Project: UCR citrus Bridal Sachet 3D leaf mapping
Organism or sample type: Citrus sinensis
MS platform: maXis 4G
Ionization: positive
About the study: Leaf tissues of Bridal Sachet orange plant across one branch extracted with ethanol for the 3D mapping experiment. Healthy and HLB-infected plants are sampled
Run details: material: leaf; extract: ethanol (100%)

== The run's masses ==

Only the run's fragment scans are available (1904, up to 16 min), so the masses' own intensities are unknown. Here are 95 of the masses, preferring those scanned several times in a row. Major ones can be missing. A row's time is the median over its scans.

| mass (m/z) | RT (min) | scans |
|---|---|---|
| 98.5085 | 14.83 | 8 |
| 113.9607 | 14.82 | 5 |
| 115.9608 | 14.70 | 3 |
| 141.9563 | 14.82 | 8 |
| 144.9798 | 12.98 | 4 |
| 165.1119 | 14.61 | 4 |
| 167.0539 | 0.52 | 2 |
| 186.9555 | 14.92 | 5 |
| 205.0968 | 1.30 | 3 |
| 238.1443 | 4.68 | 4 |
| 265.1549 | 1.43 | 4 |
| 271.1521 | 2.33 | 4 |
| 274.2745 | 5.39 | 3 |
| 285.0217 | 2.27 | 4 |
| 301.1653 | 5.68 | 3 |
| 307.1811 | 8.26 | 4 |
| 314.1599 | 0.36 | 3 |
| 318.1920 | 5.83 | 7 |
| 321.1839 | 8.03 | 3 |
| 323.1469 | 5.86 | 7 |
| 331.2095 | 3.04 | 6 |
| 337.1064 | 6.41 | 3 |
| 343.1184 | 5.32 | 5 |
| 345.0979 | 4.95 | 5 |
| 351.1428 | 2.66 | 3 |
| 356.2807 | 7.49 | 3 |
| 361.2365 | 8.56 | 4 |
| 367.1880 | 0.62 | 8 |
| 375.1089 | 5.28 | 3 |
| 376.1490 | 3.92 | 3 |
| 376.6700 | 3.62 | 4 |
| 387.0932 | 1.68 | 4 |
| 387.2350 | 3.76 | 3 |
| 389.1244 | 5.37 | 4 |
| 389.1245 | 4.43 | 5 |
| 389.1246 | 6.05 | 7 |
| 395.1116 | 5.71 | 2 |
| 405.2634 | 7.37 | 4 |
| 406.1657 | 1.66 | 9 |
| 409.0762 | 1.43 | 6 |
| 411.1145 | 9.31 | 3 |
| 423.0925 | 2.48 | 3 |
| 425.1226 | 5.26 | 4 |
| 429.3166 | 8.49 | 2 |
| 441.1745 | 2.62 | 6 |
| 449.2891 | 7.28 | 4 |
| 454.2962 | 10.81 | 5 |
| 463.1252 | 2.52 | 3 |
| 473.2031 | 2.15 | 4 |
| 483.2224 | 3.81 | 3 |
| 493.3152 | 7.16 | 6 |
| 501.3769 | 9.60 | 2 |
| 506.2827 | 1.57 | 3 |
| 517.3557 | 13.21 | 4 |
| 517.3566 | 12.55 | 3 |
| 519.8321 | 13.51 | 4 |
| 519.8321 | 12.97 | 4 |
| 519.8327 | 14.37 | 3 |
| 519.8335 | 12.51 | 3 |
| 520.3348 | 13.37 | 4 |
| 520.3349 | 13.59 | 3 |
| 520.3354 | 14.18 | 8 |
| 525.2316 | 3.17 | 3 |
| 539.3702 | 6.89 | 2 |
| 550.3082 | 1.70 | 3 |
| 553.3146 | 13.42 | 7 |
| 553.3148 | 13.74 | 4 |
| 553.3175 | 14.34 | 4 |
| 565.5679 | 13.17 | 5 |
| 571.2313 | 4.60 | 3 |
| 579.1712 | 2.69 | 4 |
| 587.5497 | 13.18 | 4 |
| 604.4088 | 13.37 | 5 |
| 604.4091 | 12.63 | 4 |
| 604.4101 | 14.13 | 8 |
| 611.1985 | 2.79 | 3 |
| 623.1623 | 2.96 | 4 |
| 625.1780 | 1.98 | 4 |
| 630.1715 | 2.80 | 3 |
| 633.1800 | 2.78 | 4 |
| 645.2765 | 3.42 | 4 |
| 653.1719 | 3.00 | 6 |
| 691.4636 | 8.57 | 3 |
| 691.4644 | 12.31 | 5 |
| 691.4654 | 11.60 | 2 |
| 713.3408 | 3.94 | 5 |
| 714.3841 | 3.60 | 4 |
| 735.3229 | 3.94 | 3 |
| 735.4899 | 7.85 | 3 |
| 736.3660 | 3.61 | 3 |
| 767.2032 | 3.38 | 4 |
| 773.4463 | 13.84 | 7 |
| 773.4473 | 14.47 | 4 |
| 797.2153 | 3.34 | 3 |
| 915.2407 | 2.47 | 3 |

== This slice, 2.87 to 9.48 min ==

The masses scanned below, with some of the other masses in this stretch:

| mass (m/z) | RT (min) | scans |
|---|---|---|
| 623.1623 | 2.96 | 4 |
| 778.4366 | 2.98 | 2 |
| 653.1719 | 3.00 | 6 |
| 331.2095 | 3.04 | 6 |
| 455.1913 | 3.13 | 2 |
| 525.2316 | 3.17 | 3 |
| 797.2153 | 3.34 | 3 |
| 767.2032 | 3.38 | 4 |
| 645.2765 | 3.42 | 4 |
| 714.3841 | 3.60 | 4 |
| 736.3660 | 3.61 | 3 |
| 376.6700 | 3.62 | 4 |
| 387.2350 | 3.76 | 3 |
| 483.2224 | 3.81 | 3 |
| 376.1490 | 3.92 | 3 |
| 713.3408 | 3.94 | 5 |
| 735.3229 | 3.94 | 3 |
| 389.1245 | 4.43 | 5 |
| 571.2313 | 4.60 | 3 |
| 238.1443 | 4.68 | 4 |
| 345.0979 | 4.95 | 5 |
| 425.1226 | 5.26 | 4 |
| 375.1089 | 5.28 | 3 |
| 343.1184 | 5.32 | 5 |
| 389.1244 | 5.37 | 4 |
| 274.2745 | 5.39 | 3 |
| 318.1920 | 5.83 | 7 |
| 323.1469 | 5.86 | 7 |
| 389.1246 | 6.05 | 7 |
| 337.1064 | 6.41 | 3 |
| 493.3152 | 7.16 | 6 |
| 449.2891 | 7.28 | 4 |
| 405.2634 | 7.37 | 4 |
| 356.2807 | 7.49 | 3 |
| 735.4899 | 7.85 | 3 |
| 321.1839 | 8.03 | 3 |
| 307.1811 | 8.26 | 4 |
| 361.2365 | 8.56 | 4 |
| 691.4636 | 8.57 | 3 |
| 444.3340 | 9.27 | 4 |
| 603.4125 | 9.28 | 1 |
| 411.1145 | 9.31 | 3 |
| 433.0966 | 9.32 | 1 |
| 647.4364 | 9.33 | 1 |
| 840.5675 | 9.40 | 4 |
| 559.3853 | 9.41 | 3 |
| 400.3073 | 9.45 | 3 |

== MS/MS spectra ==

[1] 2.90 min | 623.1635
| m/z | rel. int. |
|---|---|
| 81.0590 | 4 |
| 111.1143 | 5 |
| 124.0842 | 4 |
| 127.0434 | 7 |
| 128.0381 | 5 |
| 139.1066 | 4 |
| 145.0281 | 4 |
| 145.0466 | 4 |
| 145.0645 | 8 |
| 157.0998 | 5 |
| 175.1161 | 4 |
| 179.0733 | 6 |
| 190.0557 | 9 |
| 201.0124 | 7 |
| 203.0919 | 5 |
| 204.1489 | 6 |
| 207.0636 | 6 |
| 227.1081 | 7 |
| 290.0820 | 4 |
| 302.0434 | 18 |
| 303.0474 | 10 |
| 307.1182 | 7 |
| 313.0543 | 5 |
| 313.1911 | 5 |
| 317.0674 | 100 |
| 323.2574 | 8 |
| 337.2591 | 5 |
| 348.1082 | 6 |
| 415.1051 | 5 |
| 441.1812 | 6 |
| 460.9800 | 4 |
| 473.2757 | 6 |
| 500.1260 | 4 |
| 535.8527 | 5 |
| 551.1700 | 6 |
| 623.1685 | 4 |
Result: Ion formula probably C28H31O16+. Estimated probability 0.57. Class: Flavonoids.
Fragment ions: 551.1700 C26H31O13+; 415.1051 C14H23O14+; 313.0543 C13H13O9+; 307.1182 C16H19O6+; 303.0474 C15H11O7+; 207.0636 C11H11O4+; 203.0919 C9H15O5+; 157.0998 C12H13+; 145.0645 C10H9O+; 145.0281 C9H5O2+

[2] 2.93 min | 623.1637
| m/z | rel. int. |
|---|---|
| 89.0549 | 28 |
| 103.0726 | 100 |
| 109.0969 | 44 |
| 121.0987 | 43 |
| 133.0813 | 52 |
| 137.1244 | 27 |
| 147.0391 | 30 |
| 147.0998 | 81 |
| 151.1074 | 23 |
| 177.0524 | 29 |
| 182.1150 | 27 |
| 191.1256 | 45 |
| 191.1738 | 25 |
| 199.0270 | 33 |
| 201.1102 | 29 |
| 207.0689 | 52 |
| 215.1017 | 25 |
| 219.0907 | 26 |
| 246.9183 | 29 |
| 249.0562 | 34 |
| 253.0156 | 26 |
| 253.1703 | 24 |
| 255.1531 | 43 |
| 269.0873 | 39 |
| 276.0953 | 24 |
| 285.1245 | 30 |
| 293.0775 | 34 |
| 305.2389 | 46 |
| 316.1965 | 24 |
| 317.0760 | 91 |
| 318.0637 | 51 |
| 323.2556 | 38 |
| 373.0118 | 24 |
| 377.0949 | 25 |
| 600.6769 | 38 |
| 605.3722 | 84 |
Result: Ion formula probably C28H31O16+. A better scan would help confirm this.

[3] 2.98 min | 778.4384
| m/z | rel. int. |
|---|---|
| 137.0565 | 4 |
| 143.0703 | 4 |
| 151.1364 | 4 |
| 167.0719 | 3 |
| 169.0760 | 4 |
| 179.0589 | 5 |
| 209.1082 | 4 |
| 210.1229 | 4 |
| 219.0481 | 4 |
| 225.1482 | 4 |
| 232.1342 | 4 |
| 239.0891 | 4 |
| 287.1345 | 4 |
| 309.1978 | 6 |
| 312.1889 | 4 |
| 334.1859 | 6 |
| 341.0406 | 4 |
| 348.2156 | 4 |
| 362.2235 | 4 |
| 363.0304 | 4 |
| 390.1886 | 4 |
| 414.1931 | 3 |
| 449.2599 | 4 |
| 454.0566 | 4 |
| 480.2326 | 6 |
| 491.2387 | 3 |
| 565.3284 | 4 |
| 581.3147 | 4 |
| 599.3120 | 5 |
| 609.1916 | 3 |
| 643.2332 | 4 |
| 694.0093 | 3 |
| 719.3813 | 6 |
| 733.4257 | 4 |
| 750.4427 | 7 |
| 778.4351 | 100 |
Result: Ion formula probably C32H69NNaO18+. This ion alone may not settle the call. Estimated probability 0.67.
Fragment ions: 778.4351 C32H69NNaO18+ precursor; 334.1859 C15H28NO7+; 287.1345 C10H23O9+; 232.1342 C14H18NO2+; 225.1482 C13H21O3+; 143.0703 C7H11O3+

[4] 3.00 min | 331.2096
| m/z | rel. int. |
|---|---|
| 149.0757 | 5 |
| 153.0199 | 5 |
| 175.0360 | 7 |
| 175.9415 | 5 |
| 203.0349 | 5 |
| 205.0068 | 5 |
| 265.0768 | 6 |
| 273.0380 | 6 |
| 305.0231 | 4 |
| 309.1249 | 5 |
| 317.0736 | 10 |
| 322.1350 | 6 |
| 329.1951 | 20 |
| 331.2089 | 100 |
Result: Ion formula probably C15H32NaO6+. This ion alone may not settle the call.

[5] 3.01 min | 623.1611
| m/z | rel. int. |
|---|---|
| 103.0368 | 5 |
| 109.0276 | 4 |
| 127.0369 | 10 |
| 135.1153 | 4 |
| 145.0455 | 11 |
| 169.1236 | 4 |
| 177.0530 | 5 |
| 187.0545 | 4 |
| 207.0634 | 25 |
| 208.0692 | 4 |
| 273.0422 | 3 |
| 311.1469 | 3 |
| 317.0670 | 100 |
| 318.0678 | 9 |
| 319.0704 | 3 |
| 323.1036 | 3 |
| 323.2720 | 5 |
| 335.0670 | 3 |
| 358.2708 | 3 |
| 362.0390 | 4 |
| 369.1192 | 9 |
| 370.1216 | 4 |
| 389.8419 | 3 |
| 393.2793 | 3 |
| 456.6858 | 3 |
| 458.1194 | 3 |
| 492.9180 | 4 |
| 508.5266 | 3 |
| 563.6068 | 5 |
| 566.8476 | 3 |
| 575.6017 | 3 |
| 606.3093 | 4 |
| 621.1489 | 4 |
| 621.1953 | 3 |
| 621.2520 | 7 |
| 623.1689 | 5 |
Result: Tentatively COc1cc(-c2oc3cc(O)cc(O)c3c(=O)c2OC2OC(COC(=O)CC(C)(O)CC(=O)O)C(O)C(O)C2O)ccc1O or a related isomer (C28H30O16, [M+H]+). Estimated probability 0.51.
Fragment ions: 369.1192 C17H21O9+; 317.0670 C16H13O7+; 207.0634 C11H11O4+; 177.0530 C10H9O3+

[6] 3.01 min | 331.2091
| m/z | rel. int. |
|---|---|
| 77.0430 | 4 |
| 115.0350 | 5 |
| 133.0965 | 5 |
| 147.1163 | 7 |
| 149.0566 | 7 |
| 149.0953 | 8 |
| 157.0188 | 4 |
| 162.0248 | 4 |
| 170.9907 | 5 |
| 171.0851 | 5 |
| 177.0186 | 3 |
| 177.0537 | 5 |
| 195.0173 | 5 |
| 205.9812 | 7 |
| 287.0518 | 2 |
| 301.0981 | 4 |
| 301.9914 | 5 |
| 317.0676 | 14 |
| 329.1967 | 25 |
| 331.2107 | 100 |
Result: The ion is C15H32NaO6+. This ion alone may not settle the call.

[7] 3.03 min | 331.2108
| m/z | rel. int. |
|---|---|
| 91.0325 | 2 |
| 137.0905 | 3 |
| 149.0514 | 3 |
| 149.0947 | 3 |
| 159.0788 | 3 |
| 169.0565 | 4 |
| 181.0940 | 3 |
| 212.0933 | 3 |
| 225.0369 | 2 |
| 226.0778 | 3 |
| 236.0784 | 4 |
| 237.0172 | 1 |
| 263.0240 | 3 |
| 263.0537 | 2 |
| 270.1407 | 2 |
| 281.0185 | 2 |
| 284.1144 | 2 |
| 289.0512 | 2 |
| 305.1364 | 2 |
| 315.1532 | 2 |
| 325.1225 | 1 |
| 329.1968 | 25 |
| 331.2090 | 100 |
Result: Ion formula probably C15H32NaO6+. This ion alone may not settle the call.

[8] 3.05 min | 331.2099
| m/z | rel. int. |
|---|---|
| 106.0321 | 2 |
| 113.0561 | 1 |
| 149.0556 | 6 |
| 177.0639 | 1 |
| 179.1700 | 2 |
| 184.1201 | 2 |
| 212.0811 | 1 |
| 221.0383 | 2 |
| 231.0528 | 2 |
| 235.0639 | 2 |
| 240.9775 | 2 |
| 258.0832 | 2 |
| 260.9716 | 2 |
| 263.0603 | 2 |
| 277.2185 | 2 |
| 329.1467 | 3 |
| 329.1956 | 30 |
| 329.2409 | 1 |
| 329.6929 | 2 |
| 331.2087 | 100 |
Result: The ion is C15H32NaO6+. This ion alone may not settle the call.

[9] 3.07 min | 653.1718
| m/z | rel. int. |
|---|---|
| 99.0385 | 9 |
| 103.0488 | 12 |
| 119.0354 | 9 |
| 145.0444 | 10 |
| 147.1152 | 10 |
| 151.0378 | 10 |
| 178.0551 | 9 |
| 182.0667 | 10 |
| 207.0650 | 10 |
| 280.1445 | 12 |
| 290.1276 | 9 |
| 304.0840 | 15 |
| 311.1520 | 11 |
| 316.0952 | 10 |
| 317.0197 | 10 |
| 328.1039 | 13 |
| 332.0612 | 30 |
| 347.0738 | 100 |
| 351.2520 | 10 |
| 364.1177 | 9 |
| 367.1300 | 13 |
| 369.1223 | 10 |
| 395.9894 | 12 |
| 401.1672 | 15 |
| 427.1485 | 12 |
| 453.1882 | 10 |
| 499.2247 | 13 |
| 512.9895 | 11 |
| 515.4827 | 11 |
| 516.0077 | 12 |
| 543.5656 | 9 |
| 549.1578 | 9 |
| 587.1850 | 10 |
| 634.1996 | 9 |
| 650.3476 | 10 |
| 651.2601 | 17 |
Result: The ion is C29H33O17+. A better scan would help confirm this.

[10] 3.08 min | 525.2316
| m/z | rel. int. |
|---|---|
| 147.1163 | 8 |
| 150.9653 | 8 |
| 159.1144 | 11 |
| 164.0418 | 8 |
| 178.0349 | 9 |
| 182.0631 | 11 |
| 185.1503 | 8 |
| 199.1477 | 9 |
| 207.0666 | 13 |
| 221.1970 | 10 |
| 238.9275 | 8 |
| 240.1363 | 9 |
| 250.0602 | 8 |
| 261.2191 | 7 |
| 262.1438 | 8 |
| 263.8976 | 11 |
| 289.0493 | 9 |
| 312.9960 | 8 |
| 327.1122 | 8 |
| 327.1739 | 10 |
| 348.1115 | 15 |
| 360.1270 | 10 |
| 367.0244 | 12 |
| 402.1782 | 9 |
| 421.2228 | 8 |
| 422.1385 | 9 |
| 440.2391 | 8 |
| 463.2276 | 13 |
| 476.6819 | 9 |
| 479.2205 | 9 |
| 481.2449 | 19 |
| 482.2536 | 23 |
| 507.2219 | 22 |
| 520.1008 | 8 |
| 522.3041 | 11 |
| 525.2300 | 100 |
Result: Ion formula probably C24H38NaO11+. A better scan would help confirm this.

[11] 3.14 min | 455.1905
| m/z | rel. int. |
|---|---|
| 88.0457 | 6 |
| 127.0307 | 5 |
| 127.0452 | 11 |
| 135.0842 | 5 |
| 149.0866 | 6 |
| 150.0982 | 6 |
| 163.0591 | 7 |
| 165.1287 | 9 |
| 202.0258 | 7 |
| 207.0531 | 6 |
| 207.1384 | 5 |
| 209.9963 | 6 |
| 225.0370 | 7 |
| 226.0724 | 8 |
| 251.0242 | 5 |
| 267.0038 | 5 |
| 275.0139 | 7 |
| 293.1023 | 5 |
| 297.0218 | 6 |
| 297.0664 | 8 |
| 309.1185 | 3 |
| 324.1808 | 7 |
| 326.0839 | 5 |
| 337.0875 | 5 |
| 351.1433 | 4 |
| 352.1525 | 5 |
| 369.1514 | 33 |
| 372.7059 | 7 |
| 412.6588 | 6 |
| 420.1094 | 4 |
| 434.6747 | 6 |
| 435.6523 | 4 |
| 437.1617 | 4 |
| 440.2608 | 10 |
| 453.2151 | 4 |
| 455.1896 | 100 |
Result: Ion formula probably C20H32NaO10+. A better scan would help confirm this.

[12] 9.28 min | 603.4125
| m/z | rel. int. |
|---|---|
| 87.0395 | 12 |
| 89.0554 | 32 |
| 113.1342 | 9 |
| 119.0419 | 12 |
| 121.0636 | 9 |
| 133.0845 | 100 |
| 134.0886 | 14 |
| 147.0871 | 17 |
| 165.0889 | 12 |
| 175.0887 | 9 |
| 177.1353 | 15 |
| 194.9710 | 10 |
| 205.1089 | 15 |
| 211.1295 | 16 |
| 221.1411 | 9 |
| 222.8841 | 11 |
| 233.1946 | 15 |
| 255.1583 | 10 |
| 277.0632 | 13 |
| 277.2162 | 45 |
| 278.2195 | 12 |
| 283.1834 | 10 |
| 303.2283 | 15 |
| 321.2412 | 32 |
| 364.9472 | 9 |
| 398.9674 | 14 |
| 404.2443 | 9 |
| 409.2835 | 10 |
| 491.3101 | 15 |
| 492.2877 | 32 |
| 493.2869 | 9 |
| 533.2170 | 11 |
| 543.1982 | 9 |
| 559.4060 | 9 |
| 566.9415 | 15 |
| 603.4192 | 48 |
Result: Ion formula probably C32H59O10+. A better scan would help confirm this.

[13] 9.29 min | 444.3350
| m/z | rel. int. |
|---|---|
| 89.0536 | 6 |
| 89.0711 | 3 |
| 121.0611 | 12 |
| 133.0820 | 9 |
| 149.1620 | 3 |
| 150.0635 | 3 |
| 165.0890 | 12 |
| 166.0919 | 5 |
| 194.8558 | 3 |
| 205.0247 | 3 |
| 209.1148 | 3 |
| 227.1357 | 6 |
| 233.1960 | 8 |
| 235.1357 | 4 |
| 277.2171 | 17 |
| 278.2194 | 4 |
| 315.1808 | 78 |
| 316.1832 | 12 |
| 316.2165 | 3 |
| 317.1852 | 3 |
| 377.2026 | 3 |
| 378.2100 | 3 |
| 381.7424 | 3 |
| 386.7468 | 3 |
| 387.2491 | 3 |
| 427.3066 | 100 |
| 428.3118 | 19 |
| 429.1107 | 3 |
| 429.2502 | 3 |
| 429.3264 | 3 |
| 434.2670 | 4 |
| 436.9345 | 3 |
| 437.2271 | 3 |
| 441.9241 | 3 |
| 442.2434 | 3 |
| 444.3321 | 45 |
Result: Tentatively CC(C)(C)CC(C)(C)c1ccc(OCCOCCOCCOCCOCCO)cc1 or a related isomer (C24H42O6, [M+NH4]+). Estimated probability 0.52.
Fragment ions: 444.3321 C24H46NO6+ precursor; 427.3066 C24H43O6+; 315.1808 C16H27O6+; 165.0890 C10H13O2+
Chance of each structure for C24H42O6 [M+NH4]+: CC(C)(C)CC(C)(C)c1ccc(OCCOCCOCCOCCOCCO)cc1, p=41%; other, p=59%

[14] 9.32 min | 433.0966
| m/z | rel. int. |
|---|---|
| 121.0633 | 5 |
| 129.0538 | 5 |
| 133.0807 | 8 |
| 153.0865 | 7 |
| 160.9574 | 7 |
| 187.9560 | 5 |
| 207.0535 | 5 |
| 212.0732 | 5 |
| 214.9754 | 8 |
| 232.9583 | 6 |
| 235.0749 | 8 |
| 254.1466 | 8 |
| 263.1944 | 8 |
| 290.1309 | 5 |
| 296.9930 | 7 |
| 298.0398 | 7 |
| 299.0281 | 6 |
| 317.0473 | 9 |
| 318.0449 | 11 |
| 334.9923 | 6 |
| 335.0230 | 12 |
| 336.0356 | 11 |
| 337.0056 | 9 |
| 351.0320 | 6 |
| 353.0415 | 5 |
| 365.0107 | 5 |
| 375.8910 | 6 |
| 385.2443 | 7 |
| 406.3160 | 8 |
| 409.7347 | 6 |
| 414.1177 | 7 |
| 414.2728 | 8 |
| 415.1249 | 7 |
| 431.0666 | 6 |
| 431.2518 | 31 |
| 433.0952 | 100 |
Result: Ion formula probably C21H24Cl2NaO4+. This ion alone may not settle the call.

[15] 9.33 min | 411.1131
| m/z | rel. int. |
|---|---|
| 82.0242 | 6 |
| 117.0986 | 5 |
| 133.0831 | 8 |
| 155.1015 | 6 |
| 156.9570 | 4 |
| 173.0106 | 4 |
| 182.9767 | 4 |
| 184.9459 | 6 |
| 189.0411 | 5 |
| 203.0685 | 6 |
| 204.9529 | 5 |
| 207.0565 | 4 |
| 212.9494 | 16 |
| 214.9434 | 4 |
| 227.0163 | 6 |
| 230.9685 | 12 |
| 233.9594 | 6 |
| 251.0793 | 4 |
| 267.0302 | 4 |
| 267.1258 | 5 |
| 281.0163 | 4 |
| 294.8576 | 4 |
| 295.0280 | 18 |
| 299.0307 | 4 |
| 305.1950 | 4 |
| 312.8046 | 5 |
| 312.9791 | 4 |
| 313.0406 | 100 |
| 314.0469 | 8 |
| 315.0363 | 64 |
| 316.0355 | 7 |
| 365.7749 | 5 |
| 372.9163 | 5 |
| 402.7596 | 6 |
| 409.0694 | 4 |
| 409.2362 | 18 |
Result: [M+H]+ of C21H24Cl2O4; best candidate, uncertain: spirodiclofen, CCC(C)(C)C(=O)OC1=C(c2ccc(Cl)cc2Cl)C(=O)OC12CCCCC2. Estimated probability 0.58. Class: Benzene and substituted derivatives.
Fragment ions: 313.0406 C15H15Cl2O3+; 295.0280 C15H13Cl2O2+; 212.9494 C9H3Cl2O2+; 203.0685 C12H11O3+
Chance of each structure for C21H24Cl2O4 [M+H]+: spirodiclofen, CCC(C)(C)C(=O)OC1=C(c2ccc(Cl)cc2Cl)C(=O)OC12CCCCC2, p=58%; other, p=42%

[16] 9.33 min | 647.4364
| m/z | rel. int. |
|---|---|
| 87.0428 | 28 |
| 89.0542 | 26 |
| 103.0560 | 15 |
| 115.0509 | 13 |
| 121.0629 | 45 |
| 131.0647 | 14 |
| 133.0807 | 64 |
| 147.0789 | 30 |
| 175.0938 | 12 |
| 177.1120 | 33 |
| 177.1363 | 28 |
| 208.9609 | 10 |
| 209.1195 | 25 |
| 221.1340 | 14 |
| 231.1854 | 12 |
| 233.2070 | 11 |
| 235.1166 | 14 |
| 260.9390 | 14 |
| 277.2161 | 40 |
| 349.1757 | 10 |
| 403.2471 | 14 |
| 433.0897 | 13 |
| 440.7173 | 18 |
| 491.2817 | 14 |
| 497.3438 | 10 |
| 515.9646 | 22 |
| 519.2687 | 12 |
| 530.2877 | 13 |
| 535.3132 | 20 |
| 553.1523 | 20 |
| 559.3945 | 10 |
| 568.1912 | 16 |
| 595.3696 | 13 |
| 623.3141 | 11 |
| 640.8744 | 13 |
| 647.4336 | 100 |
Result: Ion formula probably C34H63O11+. Some main peaks are unassigned, so the spectrum may be mixed.

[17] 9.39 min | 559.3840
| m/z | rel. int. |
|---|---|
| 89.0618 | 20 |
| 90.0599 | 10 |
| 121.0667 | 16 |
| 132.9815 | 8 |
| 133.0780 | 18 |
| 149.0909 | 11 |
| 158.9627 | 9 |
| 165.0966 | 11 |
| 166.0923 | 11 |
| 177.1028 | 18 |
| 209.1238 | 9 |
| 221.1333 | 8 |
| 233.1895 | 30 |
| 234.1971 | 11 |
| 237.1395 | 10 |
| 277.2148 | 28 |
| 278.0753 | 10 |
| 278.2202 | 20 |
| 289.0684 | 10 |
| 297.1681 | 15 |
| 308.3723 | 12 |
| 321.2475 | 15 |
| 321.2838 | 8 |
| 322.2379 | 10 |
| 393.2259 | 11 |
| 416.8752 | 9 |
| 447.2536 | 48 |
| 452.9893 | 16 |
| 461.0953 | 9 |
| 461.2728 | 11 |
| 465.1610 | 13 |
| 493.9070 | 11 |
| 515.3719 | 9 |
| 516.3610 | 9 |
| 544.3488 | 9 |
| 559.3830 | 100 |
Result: Ion formula probably C30H55O9+. A better scan would help confirm this.

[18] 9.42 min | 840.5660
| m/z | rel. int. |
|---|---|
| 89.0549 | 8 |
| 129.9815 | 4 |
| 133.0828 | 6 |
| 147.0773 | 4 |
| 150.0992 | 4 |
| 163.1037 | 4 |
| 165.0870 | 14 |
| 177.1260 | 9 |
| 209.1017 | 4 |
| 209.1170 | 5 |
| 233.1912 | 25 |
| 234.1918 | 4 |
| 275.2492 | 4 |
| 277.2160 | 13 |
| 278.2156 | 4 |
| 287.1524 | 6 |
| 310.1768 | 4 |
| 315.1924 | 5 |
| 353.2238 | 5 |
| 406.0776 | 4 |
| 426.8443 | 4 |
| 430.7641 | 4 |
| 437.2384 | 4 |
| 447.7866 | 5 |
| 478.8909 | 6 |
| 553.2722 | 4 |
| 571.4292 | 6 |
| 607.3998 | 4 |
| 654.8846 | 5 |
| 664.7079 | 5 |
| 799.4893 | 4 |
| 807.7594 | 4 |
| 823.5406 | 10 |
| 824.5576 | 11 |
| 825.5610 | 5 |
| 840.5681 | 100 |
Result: Ion formula probably C42H82NO15+. A better scan would help confirm this.

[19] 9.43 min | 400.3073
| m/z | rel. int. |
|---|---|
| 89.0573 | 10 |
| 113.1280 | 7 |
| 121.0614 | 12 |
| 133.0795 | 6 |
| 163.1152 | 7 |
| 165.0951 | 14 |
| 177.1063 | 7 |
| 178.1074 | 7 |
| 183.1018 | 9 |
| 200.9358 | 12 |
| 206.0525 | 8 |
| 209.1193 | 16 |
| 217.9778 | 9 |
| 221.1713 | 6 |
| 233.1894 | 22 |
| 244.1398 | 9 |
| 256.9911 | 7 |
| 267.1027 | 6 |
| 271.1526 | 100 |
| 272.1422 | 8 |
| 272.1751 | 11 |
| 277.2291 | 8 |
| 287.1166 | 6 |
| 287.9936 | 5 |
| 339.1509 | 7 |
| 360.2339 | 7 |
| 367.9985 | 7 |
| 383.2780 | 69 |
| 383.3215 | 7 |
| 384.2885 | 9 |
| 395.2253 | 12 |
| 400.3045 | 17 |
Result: [M+NH4]+ of C22H38O5; best candidate, uncertain: Triton X-45(n=4), CC(C)(C)CC(C)(C)c1ccc(OCCOCCOCCOCCO)cc1. Estimated probability 0.52. Class: Benzene and substituted derivatives. A better scan would help confirm this.
Fragment ions: 400.3045 C22H42NO5+ precursor; 383.2780 C22H39O5+; 271.1526 C14H23O5+; 183.1018 C10H15O3+; 178.1074 C7H16NO4+
Chance of each structure for C22H38O5 [M+NH4]+: Triton X-45(n=4), CC(C)(C)CC(C)(C)c1ccc(OCCOCCOCCOCCO)cc1, p=52%; other, p=48%

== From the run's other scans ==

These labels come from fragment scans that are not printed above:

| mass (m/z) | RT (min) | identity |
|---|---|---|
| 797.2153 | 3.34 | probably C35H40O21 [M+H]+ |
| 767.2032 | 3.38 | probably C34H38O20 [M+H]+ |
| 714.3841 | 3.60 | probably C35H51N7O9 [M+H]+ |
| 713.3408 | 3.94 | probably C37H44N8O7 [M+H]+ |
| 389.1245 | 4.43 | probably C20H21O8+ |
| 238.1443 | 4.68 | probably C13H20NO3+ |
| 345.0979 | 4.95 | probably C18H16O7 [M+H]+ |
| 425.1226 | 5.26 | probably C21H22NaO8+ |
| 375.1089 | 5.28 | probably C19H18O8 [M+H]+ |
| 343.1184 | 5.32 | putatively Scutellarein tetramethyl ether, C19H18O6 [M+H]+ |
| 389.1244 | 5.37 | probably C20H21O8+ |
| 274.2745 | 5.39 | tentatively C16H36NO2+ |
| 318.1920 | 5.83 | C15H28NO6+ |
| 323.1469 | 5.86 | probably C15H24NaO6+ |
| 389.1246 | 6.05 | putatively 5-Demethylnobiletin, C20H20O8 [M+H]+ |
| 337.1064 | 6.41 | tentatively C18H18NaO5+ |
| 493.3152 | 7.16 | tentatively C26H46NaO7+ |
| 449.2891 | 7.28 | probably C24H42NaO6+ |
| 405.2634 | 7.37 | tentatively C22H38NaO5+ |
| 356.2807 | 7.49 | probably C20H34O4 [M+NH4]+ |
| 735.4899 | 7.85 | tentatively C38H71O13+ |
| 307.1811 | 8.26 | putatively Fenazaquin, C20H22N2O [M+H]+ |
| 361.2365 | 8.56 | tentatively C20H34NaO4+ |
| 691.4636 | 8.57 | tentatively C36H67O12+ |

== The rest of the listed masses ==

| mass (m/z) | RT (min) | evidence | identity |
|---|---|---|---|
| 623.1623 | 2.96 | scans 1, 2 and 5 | tentatively COc1cc(-c2oc3cc(O)cc(O)c3c(=O)c2OC2OC(COC(=O)CC(C)(O)CC(=O)O)C(O)C(O)C2O)ccc1O or an isomer, C28H30O16 [M+H]+ |
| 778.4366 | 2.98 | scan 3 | tentatively C32H69NNaO18+ |
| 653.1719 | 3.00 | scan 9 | probably C29H33O17+ |
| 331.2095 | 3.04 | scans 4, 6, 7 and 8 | tentatively C15H32NaO6+ |
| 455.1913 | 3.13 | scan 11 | tentatively C20H32NaO10+ |
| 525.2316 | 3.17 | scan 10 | tentatively C24H38NaO11+ |
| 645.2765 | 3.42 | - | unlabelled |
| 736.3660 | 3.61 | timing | probably [M+Na]+ of the molecule that gives 714.3841 (C35H51N7O9) |
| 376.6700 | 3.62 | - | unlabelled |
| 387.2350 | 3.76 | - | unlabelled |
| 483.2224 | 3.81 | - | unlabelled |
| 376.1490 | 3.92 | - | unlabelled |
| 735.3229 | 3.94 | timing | probably [M+Na]+ of the molecule that gives 713.3408 (C37H44N8O7) |
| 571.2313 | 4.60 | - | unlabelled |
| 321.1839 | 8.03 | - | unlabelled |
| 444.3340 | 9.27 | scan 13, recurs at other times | tentatively CC(C)(C)CC(C)(C)c1ccc(OCCOCCOCCOCCOCCO)cc1 or an isomer, C24H42O6 [M+NH4]+, usually a lab contaminant (perhaps background, or a peak's tail) |
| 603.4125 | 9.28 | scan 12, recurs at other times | tentatively C32H59O10+ (perhaps background, or a peak's tail) |
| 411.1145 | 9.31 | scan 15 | tentatively spirodiclofen, C21H24Cl2O4 [M+H]+ |
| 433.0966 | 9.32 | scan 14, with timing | probably [M+Na]+ of the molecule that gives 411.1145 (tentatively spirodiclofen) |
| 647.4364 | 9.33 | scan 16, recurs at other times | tentatively C34H63O11+ (the spectrum may be mixed) (perhaps background, or a peak's tail) |
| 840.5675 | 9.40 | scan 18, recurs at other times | tentatively C42H82NO15+ (perhaps background, or a peak's tail) |
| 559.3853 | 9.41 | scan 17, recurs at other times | tentatively C30H55O9+ (perhaps background, or a peak's tail) |
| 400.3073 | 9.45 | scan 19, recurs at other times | tentatively Triton X-45(n=4), C22H38O5 [M+NH4]+, usually a lab contaminant (perhaps background, or a peak's tail) |

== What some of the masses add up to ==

- At 3.60 min, 2 masses probably come from one molecule, C35H51N7O9: 714.3841 [M+H]+ and 736.3660 [M+Na]+.
- At 3.94 min, 2 masses probably come from one molecule, C37H44N8O7: 713.3408 [M+H]+ and 735.3229 [M+Na]+.
- At 9.31 min, 2 masses probably come from one molecule, tentatively spirodiclofen (C21H24Cl2O4): 411.1145 [M+H]+ and 433.0966 [M+Na]+.